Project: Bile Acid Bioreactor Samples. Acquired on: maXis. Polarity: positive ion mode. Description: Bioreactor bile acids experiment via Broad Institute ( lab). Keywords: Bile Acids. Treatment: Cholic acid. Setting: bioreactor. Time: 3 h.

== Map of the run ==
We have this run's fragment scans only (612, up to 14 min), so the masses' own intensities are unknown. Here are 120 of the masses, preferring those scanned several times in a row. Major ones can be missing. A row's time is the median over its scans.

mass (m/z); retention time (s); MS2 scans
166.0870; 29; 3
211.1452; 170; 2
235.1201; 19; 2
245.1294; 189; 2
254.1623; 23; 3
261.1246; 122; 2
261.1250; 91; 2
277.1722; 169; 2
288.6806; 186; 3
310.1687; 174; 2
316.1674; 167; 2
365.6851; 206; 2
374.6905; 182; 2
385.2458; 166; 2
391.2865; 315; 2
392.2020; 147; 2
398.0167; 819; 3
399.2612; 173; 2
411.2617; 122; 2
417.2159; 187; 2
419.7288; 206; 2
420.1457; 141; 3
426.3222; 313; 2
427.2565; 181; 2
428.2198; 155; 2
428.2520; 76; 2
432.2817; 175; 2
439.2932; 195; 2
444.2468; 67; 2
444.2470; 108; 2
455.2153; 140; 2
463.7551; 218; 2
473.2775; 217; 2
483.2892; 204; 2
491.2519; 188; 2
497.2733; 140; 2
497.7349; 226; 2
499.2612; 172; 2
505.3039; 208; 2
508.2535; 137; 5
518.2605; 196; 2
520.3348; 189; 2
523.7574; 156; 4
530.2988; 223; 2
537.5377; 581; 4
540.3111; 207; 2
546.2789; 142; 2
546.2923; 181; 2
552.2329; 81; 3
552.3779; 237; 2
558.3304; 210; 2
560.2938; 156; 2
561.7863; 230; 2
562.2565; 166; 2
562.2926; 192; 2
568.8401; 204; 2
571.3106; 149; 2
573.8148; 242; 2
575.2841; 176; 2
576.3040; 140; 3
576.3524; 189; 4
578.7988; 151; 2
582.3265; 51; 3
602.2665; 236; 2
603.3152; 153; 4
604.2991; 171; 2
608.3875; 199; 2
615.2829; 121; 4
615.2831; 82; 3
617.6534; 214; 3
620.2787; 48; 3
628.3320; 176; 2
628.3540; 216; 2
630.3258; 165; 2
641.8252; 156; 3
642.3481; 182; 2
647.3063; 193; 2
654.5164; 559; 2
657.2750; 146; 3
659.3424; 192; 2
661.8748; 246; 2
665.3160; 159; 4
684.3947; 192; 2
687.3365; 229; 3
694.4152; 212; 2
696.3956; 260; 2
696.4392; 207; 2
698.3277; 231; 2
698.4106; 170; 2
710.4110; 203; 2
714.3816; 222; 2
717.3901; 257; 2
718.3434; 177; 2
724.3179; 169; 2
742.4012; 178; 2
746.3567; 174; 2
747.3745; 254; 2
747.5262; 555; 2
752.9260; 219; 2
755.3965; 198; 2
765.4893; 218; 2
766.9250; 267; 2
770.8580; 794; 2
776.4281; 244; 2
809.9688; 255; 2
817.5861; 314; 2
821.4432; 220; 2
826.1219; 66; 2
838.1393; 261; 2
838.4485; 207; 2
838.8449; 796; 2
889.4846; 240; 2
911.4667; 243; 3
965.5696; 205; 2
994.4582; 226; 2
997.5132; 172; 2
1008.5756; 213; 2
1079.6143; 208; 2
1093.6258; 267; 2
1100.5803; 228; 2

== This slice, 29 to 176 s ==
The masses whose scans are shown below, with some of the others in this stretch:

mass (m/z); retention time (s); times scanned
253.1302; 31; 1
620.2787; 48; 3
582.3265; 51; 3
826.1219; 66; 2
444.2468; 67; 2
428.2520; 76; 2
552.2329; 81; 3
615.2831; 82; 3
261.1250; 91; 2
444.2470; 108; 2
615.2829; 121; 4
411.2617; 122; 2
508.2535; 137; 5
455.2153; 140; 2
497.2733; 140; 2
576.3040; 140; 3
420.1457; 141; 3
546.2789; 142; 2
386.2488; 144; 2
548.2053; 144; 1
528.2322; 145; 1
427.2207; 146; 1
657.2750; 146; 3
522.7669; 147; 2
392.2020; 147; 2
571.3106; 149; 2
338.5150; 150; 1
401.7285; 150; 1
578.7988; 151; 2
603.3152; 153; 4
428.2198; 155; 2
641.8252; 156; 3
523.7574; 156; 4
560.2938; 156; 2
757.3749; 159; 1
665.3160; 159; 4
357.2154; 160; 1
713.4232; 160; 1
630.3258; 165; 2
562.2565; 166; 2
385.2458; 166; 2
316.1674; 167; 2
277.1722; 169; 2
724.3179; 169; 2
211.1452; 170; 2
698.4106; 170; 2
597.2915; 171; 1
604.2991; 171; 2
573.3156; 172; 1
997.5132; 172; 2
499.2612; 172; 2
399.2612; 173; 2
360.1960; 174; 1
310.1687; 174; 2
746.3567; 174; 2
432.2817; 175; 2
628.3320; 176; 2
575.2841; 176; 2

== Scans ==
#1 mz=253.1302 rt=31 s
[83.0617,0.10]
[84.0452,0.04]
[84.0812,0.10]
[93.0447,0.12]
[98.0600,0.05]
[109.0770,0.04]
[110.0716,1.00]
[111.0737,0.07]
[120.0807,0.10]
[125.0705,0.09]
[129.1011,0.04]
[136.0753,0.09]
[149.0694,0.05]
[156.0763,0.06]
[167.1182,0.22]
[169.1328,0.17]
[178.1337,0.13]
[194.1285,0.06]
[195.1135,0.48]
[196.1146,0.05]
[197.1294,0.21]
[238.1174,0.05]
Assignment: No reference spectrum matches. Formula candidates: C11H17N4O3+ 0.75. The first would be C11H16N4O3 as [M+H]+. Assuming C11H17N4O3+: fragment formulas: 197.1294 C10H17N2O2+, 195.1135 C10H15N2O2+, 194.1285 C10H16N3O+, 178.1337 C10H16N3+, 169.1328 C9H17N2O+, 167.1182 C9H15N2O+, 156.0763 C6H10N3O2+, 149.0694 C8H9N2O+, 136.0753 C8H10NO+, 129.1011 C6H13N2O+, 125.0705 C6H9N2O+, 120.0807 C8H10N+, 110.0716 C5H8N3+, 109.0770 C6H9N2+, 98.0600 C5H8NO+, 93.0447 C5H5N2+, 84.0812 C5H10N+, 84.0452 C4H6NO+, 83.0617 C4H7N2+.

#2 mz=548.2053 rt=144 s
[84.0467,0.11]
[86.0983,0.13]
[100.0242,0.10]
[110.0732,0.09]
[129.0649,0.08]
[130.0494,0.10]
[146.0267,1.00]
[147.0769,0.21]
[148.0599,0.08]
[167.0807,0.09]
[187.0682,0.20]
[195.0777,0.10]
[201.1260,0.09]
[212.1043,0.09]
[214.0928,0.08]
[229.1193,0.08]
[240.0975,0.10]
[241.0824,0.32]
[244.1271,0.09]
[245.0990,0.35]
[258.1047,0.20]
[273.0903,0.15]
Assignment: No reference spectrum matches. Formula candidates: C26H34N3O8S+ 0.08. Low-mass fragments fit 86.0983 C5H12N+.

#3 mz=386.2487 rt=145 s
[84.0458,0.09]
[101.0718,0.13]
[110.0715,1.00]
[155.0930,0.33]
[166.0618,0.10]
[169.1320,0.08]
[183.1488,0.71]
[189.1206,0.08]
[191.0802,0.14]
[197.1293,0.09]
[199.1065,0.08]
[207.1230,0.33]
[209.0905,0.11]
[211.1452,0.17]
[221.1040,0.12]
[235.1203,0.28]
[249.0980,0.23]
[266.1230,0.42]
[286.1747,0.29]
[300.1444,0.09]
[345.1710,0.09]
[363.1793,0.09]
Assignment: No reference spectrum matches. No confident formula. Low-mass fragments fit 101.0718 C4H9N2O+, 84.0458 C4H6NO+.

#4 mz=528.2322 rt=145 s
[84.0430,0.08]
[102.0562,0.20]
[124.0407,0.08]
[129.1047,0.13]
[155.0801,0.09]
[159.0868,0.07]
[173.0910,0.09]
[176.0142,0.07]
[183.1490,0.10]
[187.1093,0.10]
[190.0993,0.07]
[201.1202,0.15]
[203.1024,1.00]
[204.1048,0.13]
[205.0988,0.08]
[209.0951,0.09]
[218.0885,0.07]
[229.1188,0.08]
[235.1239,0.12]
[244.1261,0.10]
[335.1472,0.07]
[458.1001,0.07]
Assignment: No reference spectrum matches. No confident formula. Low-mass fragments fit 102.0562 C4H8NO2+.

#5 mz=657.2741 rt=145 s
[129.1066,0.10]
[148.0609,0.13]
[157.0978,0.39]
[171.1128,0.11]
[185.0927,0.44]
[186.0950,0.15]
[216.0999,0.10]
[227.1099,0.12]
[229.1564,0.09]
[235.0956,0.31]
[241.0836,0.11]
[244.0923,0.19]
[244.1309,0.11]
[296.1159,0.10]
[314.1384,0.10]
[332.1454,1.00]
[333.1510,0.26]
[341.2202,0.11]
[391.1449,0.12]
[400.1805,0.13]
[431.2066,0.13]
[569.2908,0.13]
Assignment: Likely formula C27H40N6O13 ([M+H]+, ion C27H41N6O13+). A better scan would help confirm this.
Structure candidates for C27H40N6O13 [M+H]+, most likely first:
CC(C)C(NC(=O)C(CC(=O)O)NC(=O)C1CCC(=O)N1)C(=O)N1CCCC1C(=O)NC(CO)C(=O)NC(CCC(=O)O)C(=O)O (in silico) 0.16
not listed 0.84
Peaks:
157.0978 C7H13N2O2+
171.1128 C8H15N2O2+
185.0927 C8H13N2O3+
244.0923 C9H14N3O5+
569.2908 C25H41N6O9+ (loss of C2O4)

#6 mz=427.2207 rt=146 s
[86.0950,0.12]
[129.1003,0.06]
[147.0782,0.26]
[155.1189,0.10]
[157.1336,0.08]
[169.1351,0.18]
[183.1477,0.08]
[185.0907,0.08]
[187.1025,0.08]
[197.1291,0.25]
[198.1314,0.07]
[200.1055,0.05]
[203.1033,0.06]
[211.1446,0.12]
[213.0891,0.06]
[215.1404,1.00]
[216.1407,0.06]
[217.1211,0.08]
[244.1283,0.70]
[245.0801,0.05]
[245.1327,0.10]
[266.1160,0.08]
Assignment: Ion formula probably C19H31N4O7+. A better scan would help confirm this.
Peaks:
86.0950 C5H12N+
147.0782 C5H11N2O3+
155.1189 C8H15N2O+
157.1336 C8H17N2O+
169.1351 C9H17N2O+
183.1477 C10H19N2O+
185.0907 C8H13N2O3+
197.1291 C10H17N2O2+
203.1033 C8H15N2O4+
211.1446 C11H19N2O2+
215.1404 C10H19N2O3+
216.1407 C14H18NO+
217.1211 C14H17O2+
244.1283 C10H18N3O4+

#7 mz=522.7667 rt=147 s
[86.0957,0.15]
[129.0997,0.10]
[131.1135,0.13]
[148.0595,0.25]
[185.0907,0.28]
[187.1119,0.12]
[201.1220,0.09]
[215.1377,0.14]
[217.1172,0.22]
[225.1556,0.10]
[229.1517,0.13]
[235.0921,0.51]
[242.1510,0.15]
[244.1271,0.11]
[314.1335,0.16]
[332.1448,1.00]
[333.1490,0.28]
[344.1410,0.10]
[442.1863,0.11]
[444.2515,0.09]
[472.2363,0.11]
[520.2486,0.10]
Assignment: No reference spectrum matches. No confident formula. Low-mass fragments fit 86.0957 C5H12N+.

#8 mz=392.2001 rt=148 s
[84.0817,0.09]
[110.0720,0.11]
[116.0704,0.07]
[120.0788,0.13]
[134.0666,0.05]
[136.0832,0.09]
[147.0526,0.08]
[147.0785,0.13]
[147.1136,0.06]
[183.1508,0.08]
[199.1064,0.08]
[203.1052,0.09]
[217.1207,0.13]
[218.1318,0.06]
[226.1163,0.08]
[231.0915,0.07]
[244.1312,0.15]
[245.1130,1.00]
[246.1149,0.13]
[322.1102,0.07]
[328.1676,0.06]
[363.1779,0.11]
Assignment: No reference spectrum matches. Formula candidates: C20H30N3O3S+ 0.12. Low-mass fragments fit 116.0704 C5H10NO2+, 84.0817 C5H10N+.

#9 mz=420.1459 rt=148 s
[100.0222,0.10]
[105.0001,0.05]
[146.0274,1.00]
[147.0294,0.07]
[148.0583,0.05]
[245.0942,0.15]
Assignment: Likely formula C16H25N3O8S ([M+H]+, ion C16H26N3O8S+).
Peaks:
100.0222 C4H6NS+
105.0001 C3H5O2S+
146.0274 C5H8NO2S+

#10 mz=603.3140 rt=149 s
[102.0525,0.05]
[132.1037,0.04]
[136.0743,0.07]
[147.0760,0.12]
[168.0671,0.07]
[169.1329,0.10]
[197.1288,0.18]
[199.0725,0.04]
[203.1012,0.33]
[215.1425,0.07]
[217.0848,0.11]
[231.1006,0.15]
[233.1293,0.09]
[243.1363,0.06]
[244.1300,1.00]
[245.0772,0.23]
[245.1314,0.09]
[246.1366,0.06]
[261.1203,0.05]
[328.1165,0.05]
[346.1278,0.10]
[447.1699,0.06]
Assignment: Likely CC(C)C(N)C(=O)N1CCCC1C(=O)NC(Cc1ccc(O)cc1)C(=O)N1CCCC1C(=O)NC(CCC(N)=O)C(=O)O or a close isomer (C29H42N6O8, [M+H]+).
Peaks:
132.1037 C6H14NO2+
147.0760 C5H11N2O3+
168.0671 C8H10NO3+
169.1329 C9H17N2O+
197.1288 C10H17N2O2+
215.1425 C15H19O+
233.1293 C13H17N2O2+
244.1300 C10H18N3O4+

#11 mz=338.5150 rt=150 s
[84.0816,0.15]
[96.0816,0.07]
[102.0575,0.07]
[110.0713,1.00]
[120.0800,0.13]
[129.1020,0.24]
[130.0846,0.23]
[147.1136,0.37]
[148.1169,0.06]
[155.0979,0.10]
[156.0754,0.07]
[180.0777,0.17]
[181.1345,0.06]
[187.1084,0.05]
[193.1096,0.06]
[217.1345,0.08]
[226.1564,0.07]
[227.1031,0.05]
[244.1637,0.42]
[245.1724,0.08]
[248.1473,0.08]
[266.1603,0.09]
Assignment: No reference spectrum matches. No confident formula. Low-mass fragments fit 96.0816 C6H10N+, 84.0816 C5H10N+.

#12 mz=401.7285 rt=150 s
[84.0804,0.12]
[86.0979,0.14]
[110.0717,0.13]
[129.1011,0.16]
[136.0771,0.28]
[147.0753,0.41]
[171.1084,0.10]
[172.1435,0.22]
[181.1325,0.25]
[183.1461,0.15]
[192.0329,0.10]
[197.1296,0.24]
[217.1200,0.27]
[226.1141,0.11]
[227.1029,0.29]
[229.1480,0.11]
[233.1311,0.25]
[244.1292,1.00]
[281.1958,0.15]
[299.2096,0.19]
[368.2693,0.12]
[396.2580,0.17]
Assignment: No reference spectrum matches. No confident formula. Low-mass fragments fit 86.0979 C5H12N+, 84.0804 C5H10N+.

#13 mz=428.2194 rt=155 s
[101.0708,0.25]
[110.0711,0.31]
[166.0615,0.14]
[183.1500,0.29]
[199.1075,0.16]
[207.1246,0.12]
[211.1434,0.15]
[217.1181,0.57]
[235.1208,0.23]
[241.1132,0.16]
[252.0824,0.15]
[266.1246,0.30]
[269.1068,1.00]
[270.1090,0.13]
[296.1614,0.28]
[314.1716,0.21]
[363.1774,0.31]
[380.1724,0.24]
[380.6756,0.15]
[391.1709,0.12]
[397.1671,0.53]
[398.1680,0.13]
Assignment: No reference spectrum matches. Formula candidates: C23H30N3O5+ 0.16. Low-mass fragments fit 101.0708 C4H9N2O+.

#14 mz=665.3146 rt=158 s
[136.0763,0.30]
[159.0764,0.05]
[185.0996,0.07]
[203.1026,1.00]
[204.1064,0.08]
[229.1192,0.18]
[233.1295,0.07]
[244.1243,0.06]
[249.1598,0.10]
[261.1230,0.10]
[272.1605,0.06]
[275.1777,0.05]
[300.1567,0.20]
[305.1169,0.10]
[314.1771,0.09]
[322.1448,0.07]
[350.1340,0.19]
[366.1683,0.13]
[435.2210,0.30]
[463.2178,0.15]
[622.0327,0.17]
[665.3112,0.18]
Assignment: Likely formula C30H44N6O11 ([M+H]+, ion C30H45N6O11+).
Peaks:
136.0763 C8H10NO+
159.0764 C6H11N2O3+
233.1295 C13H17N2O2+
244.1243 C5H18N5O6+
249.1598 C14H21N2O2+
261.1230 C14H17N2O3+
272.1605 C12H22N3O4+
314.1771 C19H24NO3+
322.1448 C20H20NO3+
665.3112 precursor

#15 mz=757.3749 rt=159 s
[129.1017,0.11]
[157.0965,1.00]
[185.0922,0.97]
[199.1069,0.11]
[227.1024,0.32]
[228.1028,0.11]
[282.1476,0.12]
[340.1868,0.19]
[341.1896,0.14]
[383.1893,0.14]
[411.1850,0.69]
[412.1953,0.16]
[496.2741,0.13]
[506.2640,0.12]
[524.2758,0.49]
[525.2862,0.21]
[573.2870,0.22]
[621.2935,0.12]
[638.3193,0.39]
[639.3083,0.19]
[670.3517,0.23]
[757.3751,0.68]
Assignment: Likely formula C32H52N8O13 ([M+H]+, ion C32H53N8O13+).
Peaks:
129.1017 C6H13N2O+
157.0965 C7H13N2O2+
185.0922 C8H13N2O3+
757.3751 precursor

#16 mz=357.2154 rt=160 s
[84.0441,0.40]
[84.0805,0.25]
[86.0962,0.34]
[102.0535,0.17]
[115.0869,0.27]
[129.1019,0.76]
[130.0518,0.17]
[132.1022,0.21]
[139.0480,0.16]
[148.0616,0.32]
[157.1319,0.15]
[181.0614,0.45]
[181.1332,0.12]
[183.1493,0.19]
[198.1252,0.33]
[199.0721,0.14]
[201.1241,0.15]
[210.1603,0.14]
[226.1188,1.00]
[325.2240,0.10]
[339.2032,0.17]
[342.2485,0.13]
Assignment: Ion formula probably C16H29N4O5+.
Peaks:
84.0441 C4H6NO+
84.0805 C5H10N+
86.0962 C5H12N+
115.0869 C5H11N2O+
129.1019 C6H13N2O+
132.1022 C6H14NO2+
148.0616 C5H10NO4+
157.1319 C8H17N2O+
181.0614 C8H9N2O3+
181.1332 C10H17N2O+
183.1493 C10H19N2O+
199.0721 C8H11N2O4+
201.1241 C9H17N2O3+
210.1603 C11H20N3O+
226.1188 C10H16N3O3+
339.2032 C16H27N4O4+ (loss of H2O)

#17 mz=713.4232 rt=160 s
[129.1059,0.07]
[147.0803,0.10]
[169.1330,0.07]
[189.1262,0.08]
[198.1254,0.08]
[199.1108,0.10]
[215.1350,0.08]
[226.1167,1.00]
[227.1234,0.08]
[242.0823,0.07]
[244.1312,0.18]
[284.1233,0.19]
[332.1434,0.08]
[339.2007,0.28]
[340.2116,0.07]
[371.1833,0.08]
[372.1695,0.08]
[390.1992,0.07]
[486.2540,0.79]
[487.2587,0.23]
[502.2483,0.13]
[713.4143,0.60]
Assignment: Likely formula C32H56N8O10 ([M+H]+, ion C32H57N8O10+). Class: Carboxylic acids and derivatives. A better scan would help confirm this.
Peaks:
147.0803 C10H11O+
169.1330 C9H17N2O+
199.1108 C14H15O+
502.2483 C21H36N5O9+
713.4143 precursor

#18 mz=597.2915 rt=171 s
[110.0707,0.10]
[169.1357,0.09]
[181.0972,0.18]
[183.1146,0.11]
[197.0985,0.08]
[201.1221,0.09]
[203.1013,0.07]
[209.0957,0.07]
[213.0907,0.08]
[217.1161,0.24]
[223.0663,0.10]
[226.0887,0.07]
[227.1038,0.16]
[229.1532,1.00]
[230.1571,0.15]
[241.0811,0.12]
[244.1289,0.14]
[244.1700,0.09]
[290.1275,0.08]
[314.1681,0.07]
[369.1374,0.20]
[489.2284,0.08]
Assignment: Likely formula C26H40N6O10 ([M+H]+, ion C26H41N6O10+). A better scan would help confirm this.
Peaks:
110.0707 C5H8N3+
181.0972 C9H13N2O2+
183.1146 C9H15N2O2+
209.0957 C15H13O+
223.0663 C5H11N4O6+
226.0887 C14H12NO2+
229.1532 C11H21N2O3+
244.1289 C10H18N3O4+
244.1700 C16H22NO+

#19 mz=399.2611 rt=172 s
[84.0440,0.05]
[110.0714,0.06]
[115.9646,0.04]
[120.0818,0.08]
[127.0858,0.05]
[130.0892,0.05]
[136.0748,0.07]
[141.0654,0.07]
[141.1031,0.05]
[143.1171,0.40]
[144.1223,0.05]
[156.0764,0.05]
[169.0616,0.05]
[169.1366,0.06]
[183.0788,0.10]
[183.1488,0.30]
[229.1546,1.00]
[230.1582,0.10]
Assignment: Likely formula C19H34N4O5 ([M+H]+, ion C19H35N4O5+).
Structure candidates for C19H34N4O5 [M+H]+, most likely first:
CCC(C)C(NC(=O)C1CCCN1C(=O)C(NC(=O)C(C)N)C(C)C)C(=O)O 0.19
CCC(C)C(NC(=O)C1CCCN1C(=O)C(NC(=O)CN)C(C)CC)C(=O)O (in silico) 0.05
CCC(C)C(NC(=O)C1CCCN1C(=O)C(CC(C)C)NC(=O)CN)C(=O)O (in silico) 0.03
not listed 0.73
Peaks:
84.0440 C4H6NO+
110.0714 C5H8N3+
120.0818 C8H10N+
127.0858 C6H11N2O+
136.0748 C8H10NO+
141.0654 C6H9N2O2+
141.1031 C7H13N2O+
143.1171 C7H15N2O+
156.0764 C6H10N3O2+
169.0616 C7H9N2O3+
183.1488 C10H19N2O+
229.1546 C11H21N2O3+

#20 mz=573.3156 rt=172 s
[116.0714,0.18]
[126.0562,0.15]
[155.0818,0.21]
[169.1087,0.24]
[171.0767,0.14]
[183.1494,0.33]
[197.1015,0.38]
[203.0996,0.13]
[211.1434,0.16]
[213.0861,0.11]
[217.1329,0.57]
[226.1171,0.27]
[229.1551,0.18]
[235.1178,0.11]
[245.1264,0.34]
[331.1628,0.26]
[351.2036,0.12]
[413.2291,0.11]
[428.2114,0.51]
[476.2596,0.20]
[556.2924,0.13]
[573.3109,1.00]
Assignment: Likely formula C27H40N8O6 ([M+H]+, ion C27H41N8O6+). A better scan would help confirm this.
Peaks:
116.0714 C5H10NO2+
126.0562 C6H8NO2+
155.0818 C7H11N2O2+
169.1087 C7H13N4O+
171.0767 C7H11N2O3+
183.1494 C10H19N2O+
217.1329 C13H17N2O+
229.1551 C11H21N2O3+
476.2596 C22H34N7O5+ (loss of C5H7NO)
556.2924 C27H38N7O6+ (loss of NH3)
573.3109 precursor

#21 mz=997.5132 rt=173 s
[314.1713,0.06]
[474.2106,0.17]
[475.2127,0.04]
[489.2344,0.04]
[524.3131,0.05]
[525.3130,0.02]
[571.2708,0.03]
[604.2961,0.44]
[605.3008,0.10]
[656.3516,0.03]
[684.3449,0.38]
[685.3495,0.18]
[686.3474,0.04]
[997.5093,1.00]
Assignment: Ion formula probably C46H69N12O13+.

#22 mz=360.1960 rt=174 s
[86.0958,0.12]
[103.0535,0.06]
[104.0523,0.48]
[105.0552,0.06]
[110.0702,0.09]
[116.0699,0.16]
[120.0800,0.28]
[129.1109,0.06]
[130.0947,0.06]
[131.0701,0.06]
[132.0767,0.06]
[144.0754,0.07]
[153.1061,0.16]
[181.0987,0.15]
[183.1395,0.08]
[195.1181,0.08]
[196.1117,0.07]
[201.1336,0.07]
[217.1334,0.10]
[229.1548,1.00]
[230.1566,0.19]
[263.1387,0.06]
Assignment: Likely formula C16H29N3O4S ([M+H]+, ion C16H30N3O4S+). A better scan would help confirm this.
Structure candidates for C16H29N3O4S [M+H]+, most likely first:
Met-Pro-Ile, CCC(C)C(NC(=O)C1CCCN1C(=O)C(N)CCSC)C(=O)O 0.21
Met-Pro-Leu, CSCCC(N)C(=O)N1CCCC1C(=O)NC(CC(C)C)C(=O)O 0.17
not listed 0.62
Peaks:
86.0958 C5H12N+
103.0535 C8H7+
104.0523 C4H10NS+
110.0702 C5H8N3+
116.0699 C5H10NO2+
120.0800 C8H10N+
131.0701 C6H11O3+
132.0767 C4H10N3O2+
144.0754 C5H10N3O2+
183.1395 C11H19O2+
217.1334 C13H17N2O+
229.1548 C11H21N2O3+
263.1387 C14H19N2O3+

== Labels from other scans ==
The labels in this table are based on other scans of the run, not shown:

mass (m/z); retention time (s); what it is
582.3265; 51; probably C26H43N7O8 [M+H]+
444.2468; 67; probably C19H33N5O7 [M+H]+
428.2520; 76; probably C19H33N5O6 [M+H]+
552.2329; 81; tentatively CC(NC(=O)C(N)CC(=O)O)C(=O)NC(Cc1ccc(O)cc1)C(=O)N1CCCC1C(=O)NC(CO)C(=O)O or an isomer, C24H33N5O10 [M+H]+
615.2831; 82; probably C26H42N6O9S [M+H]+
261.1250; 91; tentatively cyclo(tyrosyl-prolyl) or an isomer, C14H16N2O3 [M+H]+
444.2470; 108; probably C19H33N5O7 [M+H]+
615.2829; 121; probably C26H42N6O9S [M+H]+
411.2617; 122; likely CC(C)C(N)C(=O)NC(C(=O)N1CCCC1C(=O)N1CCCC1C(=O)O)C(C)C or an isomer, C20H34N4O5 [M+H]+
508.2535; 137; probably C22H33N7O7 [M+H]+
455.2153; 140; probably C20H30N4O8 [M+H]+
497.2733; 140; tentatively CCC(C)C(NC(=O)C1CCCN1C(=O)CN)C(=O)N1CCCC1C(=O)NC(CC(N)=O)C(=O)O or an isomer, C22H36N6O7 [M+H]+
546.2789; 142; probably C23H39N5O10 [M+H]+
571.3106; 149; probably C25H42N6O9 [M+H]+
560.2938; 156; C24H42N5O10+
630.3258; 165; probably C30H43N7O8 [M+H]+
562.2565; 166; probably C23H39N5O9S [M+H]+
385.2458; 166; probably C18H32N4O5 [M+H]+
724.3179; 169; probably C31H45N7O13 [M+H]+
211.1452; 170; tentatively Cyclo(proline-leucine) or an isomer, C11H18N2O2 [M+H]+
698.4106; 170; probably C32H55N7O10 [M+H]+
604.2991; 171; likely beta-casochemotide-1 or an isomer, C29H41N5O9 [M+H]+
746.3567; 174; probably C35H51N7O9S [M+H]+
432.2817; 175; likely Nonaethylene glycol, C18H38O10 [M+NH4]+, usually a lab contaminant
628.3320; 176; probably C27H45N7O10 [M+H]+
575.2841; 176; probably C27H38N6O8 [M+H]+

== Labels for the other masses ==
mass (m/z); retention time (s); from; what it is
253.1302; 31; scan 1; unknown
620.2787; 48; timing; probably [M+K]+ of the molecule that gives 582.3265 (C26H43N7O8)
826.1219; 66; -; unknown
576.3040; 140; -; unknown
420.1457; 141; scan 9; probably C16H25N3O8S [M+H]+
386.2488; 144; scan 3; unknown
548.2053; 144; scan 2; unknown
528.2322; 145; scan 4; unknown
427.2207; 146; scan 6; tentatively C19H31N4O7+
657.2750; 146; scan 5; probably C27H40N6O13 [M+H]+
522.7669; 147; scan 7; unknown
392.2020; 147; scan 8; unknown
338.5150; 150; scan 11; unknown
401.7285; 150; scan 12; unknown
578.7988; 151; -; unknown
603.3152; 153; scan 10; likely CC(C)C(N)C(=O)N1CCCC1C(=O)NC(Cc1ccc(O)cc1)C(=O)N1CCCC1C(=O)NC(CCC(N)=O)C(=O)O or an isomer, C29H42N6O8 [M+H]+
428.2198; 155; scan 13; unknown
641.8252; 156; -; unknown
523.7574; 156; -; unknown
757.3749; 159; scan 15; probably C32H52N8O13 [M+H]+
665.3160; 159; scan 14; probably C30H44N6O11 [M+H]+
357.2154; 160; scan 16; tentatively C16H29N4O5+
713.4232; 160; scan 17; probably C32H56N8O10 [M+H]+
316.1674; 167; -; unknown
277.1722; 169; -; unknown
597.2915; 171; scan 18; probably C26H40N6O10 [M+H]+
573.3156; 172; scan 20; probably C27H40N8O6 [M+H]+
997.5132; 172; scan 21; tentatively C46H69N12O13+
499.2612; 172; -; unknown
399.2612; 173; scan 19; probably C19H34N4O5 [M+H]+
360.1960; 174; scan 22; probably C16H29N3O4S [M+H]+
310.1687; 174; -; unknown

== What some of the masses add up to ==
- At 51 s, 2 masses probably come from one molecule, C26H43N7O8: 582.3265 [M+H]+ and 620.2787 [M+K]+.